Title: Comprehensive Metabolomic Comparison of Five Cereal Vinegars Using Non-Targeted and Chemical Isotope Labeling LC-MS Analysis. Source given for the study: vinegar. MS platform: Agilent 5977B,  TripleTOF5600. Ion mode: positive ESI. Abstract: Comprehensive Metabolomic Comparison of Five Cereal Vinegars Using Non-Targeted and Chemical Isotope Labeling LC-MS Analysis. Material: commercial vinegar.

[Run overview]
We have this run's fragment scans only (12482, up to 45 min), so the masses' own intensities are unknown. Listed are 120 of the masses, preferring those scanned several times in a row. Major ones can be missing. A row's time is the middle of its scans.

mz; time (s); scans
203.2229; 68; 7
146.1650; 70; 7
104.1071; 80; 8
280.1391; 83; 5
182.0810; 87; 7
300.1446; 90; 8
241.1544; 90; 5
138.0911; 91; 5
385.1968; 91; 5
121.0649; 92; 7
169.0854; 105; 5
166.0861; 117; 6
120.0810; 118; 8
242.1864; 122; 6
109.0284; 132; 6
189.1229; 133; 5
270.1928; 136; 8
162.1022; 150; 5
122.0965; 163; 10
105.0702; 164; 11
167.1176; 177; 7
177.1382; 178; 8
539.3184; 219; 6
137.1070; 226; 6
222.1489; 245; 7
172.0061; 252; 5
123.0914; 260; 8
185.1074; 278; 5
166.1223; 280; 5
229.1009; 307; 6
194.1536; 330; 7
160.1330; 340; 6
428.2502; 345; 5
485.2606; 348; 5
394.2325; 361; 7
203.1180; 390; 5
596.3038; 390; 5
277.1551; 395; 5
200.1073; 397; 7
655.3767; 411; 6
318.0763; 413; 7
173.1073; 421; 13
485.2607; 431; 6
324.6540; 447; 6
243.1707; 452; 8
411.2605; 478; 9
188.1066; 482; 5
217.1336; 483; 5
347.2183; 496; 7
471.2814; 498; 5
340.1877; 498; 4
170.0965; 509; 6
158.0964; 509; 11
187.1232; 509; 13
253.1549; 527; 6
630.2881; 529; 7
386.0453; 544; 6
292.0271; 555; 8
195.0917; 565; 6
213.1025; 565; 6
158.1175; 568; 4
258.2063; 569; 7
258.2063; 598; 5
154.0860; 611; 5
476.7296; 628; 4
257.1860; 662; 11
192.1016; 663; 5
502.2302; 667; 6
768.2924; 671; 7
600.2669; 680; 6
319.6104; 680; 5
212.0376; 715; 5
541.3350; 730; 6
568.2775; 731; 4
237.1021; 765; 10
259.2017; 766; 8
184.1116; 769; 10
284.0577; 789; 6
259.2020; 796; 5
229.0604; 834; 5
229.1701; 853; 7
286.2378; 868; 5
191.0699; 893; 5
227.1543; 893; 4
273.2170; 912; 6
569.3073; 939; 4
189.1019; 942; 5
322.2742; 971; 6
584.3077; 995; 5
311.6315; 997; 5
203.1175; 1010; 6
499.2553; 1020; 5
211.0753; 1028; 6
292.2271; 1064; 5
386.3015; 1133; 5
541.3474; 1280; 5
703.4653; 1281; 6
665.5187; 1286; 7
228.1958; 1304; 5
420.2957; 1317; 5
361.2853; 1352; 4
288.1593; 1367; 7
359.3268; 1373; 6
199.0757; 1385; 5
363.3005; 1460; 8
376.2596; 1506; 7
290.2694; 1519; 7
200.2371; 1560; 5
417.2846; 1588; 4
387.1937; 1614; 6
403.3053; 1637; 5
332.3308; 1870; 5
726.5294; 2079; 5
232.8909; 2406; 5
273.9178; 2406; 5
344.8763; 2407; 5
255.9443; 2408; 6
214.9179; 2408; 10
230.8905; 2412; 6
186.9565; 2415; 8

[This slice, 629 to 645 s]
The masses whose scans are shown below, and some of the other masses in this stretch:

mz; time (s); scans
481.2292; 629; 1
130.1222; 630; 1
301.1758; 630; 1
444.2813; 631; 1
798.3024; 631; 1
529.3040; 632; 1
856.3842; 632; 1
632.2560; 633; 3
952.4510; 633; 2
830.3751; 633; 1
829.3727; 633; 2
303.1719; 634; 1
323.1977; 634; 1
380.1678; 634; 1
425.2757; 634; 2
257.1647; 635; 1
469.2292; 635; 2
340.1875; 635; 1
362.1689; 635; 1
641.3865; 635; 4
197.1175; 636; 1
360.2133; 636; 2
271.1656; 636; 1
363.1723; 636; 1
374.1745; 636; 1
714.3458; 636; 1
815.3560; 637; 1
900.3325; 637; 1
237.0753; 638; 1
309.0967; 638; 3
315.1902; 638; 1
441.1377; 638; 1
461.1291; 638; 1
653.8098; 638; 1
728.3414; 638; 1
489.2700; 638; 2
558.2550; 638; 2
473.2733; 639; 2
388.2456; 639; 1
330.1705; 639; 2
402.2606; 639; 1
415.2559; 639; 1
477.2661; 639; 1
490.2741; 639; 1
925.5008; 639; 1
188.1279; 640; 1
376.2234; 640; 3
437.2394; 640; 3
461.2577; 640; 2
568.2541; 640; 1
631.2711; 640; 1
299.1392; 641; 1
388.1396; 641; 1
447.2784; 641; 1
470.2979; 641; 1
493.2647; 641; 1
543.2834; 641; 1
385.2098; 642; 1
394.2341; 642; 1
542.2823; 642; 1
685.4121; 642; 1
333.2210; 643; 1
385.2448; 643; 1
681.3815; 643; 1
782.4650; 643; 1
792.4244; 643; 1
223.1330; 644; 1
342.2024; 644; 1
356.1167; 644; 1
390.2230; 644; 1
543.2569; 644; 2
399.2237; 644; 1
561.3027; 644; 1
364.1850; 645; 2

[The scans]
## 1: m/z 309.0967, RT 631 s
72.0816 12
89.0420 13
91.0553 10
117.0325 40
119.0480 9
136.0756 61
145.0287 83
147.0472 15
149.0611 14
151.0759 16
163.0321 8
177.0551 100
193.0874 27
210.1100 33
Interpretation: Mass differences fit C5H8O4 to 177.0551. By mass alone: 91.0553 C7H7+, 72.0816 C4H10N+.

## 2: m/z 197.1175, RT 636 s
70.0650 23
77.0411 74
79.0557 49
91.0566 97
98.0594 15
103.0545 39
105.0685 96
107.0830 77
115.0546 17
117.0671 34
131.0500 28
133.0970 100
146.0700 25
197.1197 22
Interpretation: Not annotated.

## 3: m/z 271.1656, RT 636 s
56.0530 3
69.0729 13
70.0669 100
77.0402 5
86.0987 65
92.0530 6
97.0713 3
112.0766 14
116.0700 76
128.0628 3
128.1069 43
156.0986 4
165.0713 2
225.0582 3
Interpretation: Ion formula C13H23N2O4+; adduct and structure open. A better scan would help confirm this. Some main peaks are unassigned, so the spectrum may be mixed.

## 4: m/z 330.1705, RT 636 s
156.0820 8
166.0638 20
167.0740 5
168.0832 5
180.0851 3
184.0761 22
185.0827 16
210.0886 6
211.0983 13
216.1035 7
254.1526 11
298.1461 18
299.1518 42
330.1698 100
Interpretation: Mass differences fit CH4O to 298.1461. Tentative formulas, best first: C19H24NO4+ 0.84. Under C19H24NO4+: assigned product ions: 298.1461 C18H20NO3+, 216.1035 C13H14NO2+, 211.0983 C11H15O4+, 185.0827 C9H13O4+, 184.0761 C12H10NO+, 156.0820 C11H10N+.

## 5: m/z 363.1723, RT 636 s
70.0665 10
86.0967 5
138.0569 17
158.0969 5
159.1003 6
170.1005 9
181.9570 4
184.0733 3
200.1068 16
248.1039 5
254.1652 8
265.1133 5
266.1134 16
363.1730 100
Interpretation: By mass alone: 158.0969 C11H12N+, 86.0967 C5H12N+.

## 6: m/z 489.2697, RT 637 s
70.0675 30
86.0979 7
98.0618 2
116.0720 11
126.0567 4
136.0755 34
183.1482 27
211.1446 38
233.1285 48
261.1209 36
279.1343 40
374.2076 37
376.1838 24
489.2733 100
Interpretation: [M+H]+ of C25H36N4O6; a weak lead is CC(C)CC(N)C(=O)N1CCCC1C(=O)NC(Cc1ccc(O)cc1)C(=O)N1CCCC1C(=O)O or something close to it. Class: Polypeptides.
Annotated peaks:
m/z 489.2733 C25H37N4O6+ precursor
m/z 374.2076 C20H28N3O4+
m/z 279.1343 C14H19N2O4+
m/z 261.1209 C9H17N4O5+
m/z 233.1285 C13H17N2O2+
m/z 211.1446 C11H19N2O2+
m/z 136.0755 C8H10NO+
m/z 116.0720 C5H10NO2+
Structure candidates for C25H36N4O6 [M+H]+, most likely first:
CC(C)CC(N)C(=O)N1CCCC1C(=O)NC(Cc1ccc(O)cc1)C(=O)N1CCCC1C(=O)O (0.34)
CCC(C)C(N)C(=O)N1CCCC1C(=O)NC(Cc1ccc(O)cc1)C(=O)N1CCCC1C(=O)O (in silico) (0.06)
other (0.60)

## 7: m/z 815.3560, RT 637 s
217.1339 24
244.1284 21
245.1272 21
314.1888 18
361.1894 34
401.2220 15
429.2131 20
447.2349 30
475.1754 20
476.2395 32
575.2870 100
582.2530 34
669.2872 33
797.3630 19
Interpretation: Not annotated.

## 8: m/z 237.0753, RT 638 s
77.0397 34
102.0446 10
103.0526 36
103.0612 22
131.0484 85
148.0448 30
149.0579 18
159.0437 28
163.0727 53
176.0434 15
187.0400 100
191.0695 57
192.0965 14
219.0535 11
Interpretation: Likely formula C12H12O5 ([M+H]+, ion C12H13O5+). A better scan would help confirm this.
Annotated peaks:
m/z 191.0695 C11H11O3+ loss of CH2O2
m/z 187.0400 C11H7O3+
m/z 159.0437 C10H7O2+ loss of C2H6O3
m/z 131.0484 C9H7O+
m/z 77.0397 C6H5+

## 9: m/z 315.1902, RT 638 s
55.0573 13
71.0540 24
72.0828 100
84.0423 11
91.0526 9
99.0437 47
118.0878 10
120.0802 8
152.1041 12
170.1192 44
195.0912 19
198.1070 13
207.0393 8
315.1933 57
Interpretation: Likely formula C15H26N2O5 ([M+H]+, ion C15H27N2O5+). Some main peaks are unassigned, so the spectrum may be mixed.

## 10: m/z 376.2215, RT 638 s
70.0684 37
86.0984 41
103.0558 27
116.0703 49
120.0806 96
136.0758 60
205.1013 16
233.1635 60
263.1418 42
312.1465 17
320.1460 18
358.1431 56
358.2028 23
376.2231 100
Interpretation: Ion formula probably C20H30N3O4+.
Annotated peaks:
m/z 376.2231 C20H30N3O4+ precursor
m/z 312.1465 C18H20N2O3+•
m/z 263.1418 C17H17N3+•
m/z 205.1013 C16H13+
m/z 136.0758 C8H10NO+
m/z 120.0806 C8H10N+
m/z 116.0703 C5H10NO2+
Structure candidates for C20H29N3O4 [M+H]+, most likely first:
Leu-Phe-Pro, CC(C)CC(N)C(=O)NC(Cc1ccccc1)C(=O)N1CCCC1C(=O)O (0.19)
Ile-Phe-Pro, CCC(C)C(N)C(=O)NC(Cc1ccccc1)C(=O)N1CCCC1C(=O)O (0.13)
Phe-Leu-Pro, CC(C)CC(NC(=O)C(N)Cc1ccccc1)C(=O)N1CCCC1C(=O)O (0.07)
Phe-Ile-Pro, CCC(C)C(NC(=O)C(N)Cc1ccccc1)C(=O)N1CCCC1C(=O)O (0.06)
other (0.55)

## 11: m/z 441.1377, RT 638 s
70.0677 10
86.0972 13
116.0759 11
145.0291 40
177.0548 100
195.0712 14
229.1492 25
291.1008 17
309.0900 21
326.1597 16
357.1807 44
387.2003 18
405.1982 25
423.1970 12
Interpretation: By mass alone: 86.0972 C5H12N+.

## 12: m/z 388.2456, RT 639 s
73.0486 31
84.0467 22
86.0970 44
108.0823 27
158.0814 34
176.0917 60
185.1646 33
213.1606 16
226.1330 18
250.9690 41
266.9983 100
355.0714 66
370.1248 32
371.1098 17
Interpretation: By mass alone: 86.0970 C5H12N+. Often a marker: 86.0970 (leucine or isoleucine immonium); isomers are possible.

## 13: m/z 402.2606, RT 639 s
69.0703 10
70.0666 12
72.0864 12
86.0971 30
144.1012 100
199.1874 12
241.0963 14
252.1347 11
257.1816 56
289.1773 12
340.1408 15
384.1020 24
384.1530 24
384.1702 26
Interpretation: Ion formula probably C19H36N3O6+.

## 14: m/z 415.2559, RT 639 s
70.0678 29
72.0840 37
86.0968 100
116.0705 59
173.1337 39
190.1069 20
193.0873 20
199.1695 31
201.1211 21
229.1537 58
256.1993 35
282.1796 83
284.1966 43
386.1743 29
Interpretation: Ion formula probably C19H35N4O6+.
Annotated peaks:
m/z 284.1966 C14H26N3O3+
m/z 229.1537 C11H21N2O3+
m/z 199.1695 C12H23O2+
m/z 193.0873 C11H13O3+
m/z 173.1337 C13H17+
m/z 116.0705 C5H10NO2+
m/z 86.0968 C5H12N+

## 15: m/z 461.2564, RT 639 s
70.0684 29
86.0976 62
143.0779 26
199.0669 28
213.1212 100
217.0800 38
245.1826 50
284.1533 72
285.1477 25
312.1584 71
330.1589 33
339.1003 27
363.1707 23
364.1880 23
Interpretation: By mass alone: 86.0976 C5H12N+. Often a marker: 86.0976 (leucine or isoleucine immonium); isomers are possible.

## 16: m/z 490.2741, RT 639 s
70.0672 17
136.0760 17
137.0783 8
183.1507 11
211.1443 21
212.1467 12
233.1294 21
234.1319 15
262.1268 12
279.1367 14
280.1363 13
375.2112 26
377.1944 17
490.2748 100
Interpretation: Ion formula C25H37N4O6+; adduct and structure open. Class: Polypeptides. The selected precursor is its M+1 isotope peak.

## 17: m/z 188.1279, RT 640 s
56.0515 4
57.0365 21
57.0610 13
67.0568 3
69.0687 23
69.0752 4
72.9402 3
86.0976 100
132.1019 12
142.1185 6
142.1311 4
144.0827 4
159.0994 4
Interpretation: Ion formula probably C9H18NO3+. The call may need more than this one scan.
Annotated peaks:
m/z 132.1019 C6H14NO2+ loss of C3H4O
m/z 86.0976 C5H12N+
Structure candidates for C9H17NO3 [M+H]+, most likely first:
4-methyl-2-(propanoylamino)pentanoic acid, CCC(=O)NC(CC(C)C)C(=O)O (0.14)
other (0.86)

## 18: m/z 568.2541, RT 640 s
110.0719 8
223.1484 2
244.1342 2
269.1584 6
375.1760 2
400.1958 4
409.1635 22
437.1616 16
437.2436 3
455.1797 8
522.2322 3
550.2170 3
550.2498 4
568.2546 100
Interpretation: Ion formula probably C24H38N7O7S+.
Annotated peaks:
m/z 568.2546 C24H38N7O7S+ precursor
m/z 550.2498 C24H36N7O6S+ loss of H2O
m/z 110.0719 C5H8N3+

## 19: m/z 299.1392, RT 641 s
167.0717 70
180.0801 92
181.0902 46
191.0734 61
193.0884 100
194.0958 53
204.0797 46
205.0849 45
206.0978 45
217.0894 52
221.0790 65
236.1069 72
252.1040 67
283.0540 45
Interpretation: Tentative formulas, best first: C17H19N2O3+ 0.75. If right, neutral C17H18N2O3, [M+H]+. Under C17H19N2O3+: peaks explained: 252.1040 C16H14NO2+, 236.1069 C16H14NO+, 206.0978 C15H12N+, 194.0958 C14H12N+, 180.0801 C13H10N+, 167.0717 C9H11O3+.

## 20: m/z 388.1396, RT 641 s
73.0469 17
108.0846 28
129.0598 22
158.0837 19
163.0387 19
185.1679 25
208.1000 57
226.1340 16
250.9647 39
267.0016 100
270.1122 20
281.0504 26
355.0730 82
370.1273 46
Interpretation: Unknown.

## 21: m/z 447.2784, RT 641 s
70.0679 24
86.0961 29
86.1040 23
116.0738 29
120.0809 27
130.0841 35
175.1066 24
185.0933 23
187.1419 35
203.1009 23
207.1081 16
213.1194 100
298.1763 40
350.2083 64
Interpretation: By mass alone: 120.0809 C8H10N+, 86.0961 C5H12N+. Often a marker: 120.0809 (phenylalanine immonium), 86.0961 (leucine or isoleucine immonium); isomers are possible.

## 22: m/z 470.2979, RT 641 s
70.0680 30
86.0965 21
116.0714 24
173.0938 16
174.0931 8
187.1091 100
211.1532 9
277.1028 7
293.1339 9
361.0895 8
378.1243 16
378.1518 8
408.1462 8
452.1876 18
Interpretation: Ion formula probably C22H40N5O6+.
Annotated peaks:
m/z 187.1091 C8H15N2O3+
m/z 173.0938 C7H13N2O3+
m/z 116.0714 C5H10NO2+
m/z 86.0965 C5H12N+
Structure candidates for C22H39N5O6 [M+H]+, most likely first:
CCC(C)C(NC(=O)CNC(=O)C(N)CC(C)C)C(=O)N1CCCC1C(=O)NC(C)C(=O)O (in silico) (0.11)
other (0.89)

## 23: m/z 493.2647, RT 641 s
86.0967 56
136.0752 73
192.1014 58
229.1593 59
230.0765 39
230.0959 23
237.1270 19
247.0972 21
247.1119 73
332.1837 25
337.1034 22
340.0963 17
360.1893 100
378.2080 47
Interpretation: By mass alone: 86.0967 C5H12N+. Often a marker: 86.0967 (leucine or isoleucine immonium); isomers are possible.

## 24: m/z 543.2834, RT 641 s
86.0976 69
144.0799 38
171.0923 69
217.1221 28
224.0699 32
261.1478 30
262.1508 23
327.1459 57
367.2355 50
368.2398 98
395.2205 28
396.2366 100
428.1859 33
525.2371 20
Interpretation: Ion formula probably C24H40N5O9+. The selected precursor is its M+1 isotope peak.

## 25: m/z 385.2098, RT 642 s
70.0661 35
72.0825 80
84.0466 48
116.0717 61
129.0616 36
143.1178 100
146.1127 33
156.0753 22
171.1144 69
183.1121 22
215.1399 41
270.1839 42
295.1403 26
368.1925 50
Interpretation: By mass alone: 116.0717 C5H10NO2+, 70.0661 C4H8N+. Often a marker: 70.0661 (proline immonium); isomers are possible.

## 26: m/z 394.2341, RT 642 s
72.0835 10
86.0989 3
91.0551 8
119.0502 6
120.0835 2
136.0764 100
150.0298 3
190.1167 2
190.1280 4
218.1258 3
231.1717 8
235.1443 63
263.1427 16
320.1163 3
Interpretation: Likely formula C20H31N3O5 ([M+H]+, ion C20H32N3O5+).
Annotated peaks:
m/z 263.1427 C19H19O+
m/z 235.1443 C13H19N2O2+
m/z 231.1717 C11H23N2O3+
m/z 136.0764 C8H10NO+
m/z 119.0502 C8H7O+
m/z 91.0551 C7H7+
Structure candidates for C20H31N3O5 [M+H]+, most likely first:
Tyr-Val-Leu, CC(C)CC(NC(=O)C(NC(=O)C(N)Cc1ccc(O)cc1)C(C)C)C(=O)O (0.11)
Tyr-Val-Ile, CCC(C)C(NC(=O)C(NC(=O)C(N)Cc1ccc(O)cc1)C(C)C)C(=O)O (0.07)
other (0.82)

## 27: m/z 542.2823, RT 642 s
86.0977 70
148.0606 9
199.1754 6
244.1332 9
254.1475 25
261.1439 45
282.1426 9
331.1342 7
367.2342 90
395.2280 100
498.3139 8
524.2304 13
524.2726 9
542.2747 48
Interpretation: Likely formula C24H39N5O9 ([M+H]+, ion C24H40N5O9+).
Annotated peaks:
m/z 524.2726 C24H38N5O8+ loss of H2O
m/z 282.1426 C8H20N5O6+
m/z 254.1475 C7H20N5O5+
m/z 244.1332 C15H18NO2+
m/z 148.0606 C5H10NO4+
m/z 86.0977 C5H12N+

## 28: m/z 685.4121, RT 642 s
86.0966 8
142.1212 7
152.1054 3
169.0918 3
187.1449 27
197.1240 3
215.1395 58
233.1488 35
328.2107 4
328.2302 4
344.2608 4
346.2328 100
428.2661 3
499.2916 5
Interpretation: Ion formula probably C30H58N6NaO10+. This ion alone may not settle the call.
Annotated peaks:
m/z 344.2608 C22H34NO2+
m/z 328.2302 C21H30NO2+
m/z 215.1395 C10H19N2O3+
m/z 86.0966 C5H12N+

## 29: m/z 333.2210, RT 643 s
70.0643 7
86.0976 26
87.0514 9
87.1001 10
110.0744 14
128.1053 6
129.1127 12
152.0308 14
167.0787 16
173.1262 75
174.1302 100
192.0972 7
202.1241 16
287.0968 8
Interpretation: Ion formula probably C15H30N3O5+. The selected precursor is its M+1 isotope peak.

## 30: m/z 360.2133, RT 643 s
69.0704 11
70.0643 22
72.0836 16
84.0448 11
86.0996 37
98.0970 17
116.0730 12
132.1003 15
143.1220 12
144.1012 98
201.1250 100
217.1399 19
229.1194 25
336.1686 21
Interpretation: Ion formula probably C16H30N3O6+.
Annotated peaks:
m/z 229.1194 C10H17N2O4+
m/z 201.1250 C9H17N2O3+
m/z 144.1012 C7H14NO2+
m/z 98.0970 C6H12N+
m/z 84.0448 C4H6NO+
m/z 70.0643 C4H8N+
m/z 69.0704 C5H9+
Structure candidates for C16H29N3O6 [M+H]+, most likely first:
Glu-Val-Leu, CC(C)CC(NC(=O)C(NC(=O)C(N)CCC(=O)O)C(C)C)C(=O)O (0.06)
Ile-Asp-Ile, CCC(C)C(N)C(=O)NC(CC(=O)O)C(=O)NC(C(=O)O)C(C)CC (0.06)
Glu-Val-Ile, CCC(C)C(NC(=O)C(NC(=O)C(N)CCC(=O)O)C(C)C)C(=O)O (0.05)
other (0.83)

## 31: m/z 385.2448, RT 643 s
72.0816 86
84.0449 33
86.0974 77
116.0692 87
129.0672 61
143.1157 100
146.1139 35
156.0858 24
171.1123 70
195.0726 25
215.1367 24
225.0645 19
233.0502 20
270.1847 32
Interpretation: Ion formula probably C18H33N4O5+.
Annotated peaks:
m/z 225.0645 C10H11NO5+•
m/z 195.0726 C4H11N4O5+
m/z 171.1123 C8H15N2O2+
m/z 129.0672 C5H9N2O2+
m/z 86.0974 C5H12N+
m/z 84.0449 C4H6NO+
m/z 72.0816 C4H10N+

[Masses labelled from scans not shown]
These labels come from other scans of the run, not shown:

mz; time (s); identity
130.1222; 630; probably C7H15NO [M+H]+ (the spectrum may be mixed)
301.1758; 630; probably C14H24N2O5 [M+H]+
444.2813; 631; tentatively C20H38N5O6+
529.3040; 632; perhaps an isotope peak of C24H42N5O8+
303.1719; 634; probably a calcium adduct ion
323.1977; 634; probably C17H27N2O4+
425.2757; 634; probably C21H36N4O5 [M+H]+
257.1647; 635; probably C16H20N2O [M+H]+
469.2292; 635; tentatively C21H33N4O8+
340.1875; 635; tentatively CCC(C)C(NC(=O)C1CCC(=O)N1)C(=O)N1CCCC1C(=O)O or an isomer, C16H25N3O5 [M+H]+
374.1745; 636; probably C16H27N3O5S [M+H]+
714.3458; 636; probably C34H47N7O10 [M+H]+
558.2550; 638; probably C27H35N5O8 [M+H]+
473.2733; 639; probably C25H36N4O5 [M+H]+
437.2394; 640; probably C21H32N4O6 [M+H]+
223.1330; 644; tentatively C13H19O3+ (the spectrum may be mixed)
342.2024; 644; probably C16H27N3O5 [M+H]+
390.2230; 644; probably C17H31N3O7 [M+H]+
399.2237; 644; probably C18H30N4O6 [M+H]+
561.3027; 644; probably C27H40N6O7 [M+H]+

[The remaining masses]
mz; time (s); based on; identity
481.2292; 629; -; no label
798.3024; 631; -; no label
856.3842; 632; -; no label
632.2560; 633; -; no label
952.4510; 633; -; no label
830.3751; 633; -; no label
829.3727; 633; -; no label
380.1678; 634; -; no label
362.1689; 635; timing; probably [M+Na]+ of the molecule that gives 340.1875 (tentatively CCC(C)C(NC(=O)C1CCC(=O)N1)C(=O)N1CCCC1C(=O)O or an isomer)
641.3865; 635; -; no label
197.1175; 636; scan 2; no label
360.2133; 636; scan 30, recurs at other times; tentatively C16H30N3O6+ (perhaps background, or a peak's tail)
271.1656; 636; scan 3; probably C13H23N2O4+ (the spectrum may be mixed)
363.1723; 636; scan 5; no label
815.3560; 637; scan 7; no label
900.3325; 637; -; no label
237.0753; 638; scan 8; probably C12H12O5 [M+H]+
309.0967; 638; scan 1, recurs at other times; no label (perhaps background, or a peak's tail)
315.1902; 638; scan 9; probably C15H26N2O5 [M+H]+ (the spectrum may be mixed)
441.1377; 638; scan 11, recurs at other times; no label (perhaps background, or a peak's tail)
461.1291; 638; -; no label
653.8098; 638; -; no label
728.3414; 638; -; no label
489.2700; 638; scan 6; tentatively CC(C)CC(N)C(=O)N1CCCC1C(=O)NC(Cc1ccc(O)cc1)C(=O)N1CCCC1C(=O)O or an isomer, C25H36N4O6 [M+H]+
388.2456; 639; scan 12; no label
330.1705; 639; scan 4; no label
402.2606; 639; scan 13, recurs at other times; tentatively C19H36N3O6+ (perhaps background, or a peak's tail)
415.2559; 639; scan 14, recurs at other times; tentatively C19H35N4O6+ (perhaps background, or a peak's tail)
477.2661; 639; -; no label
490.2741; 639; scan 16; perhaps an isotope peak of C25H37N4O6+
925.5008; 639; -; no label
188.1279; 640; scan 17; tentatively C9H18NO3+
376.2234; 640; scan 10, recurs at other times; tentatively C20H30N3O4+ (perhaps background, or a peak's tail)
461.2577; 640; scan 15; no label
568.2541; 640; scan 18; tentatively C24H38N7O7S+
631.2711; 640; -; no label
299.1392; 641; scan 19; no label
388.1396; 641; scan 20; no label
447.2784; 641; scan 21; no label
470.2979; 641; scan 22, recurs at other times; tentatively C22H40N5O6+ (perhaps background, or a peak's tail)
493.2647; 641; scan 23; no label
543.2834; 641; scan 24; perhaps an isotope peak of C24H40N5O9+
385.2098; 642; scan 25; no label
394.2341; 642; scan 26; probably C20H31N3O5 [M+H]+
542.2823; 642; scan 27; probably C24H39N5O9 [M+H]+
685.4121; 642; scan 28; tentatively C30H58N6NaO10+
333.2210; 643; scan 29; perhaps an isotope peak of C15H30N3O5+
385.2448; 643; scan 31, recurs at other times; tentatively C18H33N4O5+ (perhaps background, or a peak's tail)
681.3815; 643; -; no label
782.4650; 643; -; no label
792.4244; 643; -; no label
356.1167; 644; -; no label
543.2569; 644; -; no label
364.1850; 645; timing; probably [M+Na]+ of the molecule that gives 342.2024 (C16H27N3O5)

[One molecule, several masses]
- At 635 s, 2 masses probably come from one molecule, tentatively CCC(C)C(NC(=O)C1CCC(=O)N1)C(=O)N1CCCC1C(=O)O or an isomer (C16H25N3O5): 340.1875 [M+H]+ and 362.1689 [M+Na]+.
- At 644 s, 2 masses probably come from one molecule, C16H27N3O5: 342.2024 [M+H]+ and 364.1850 [M+Na]+.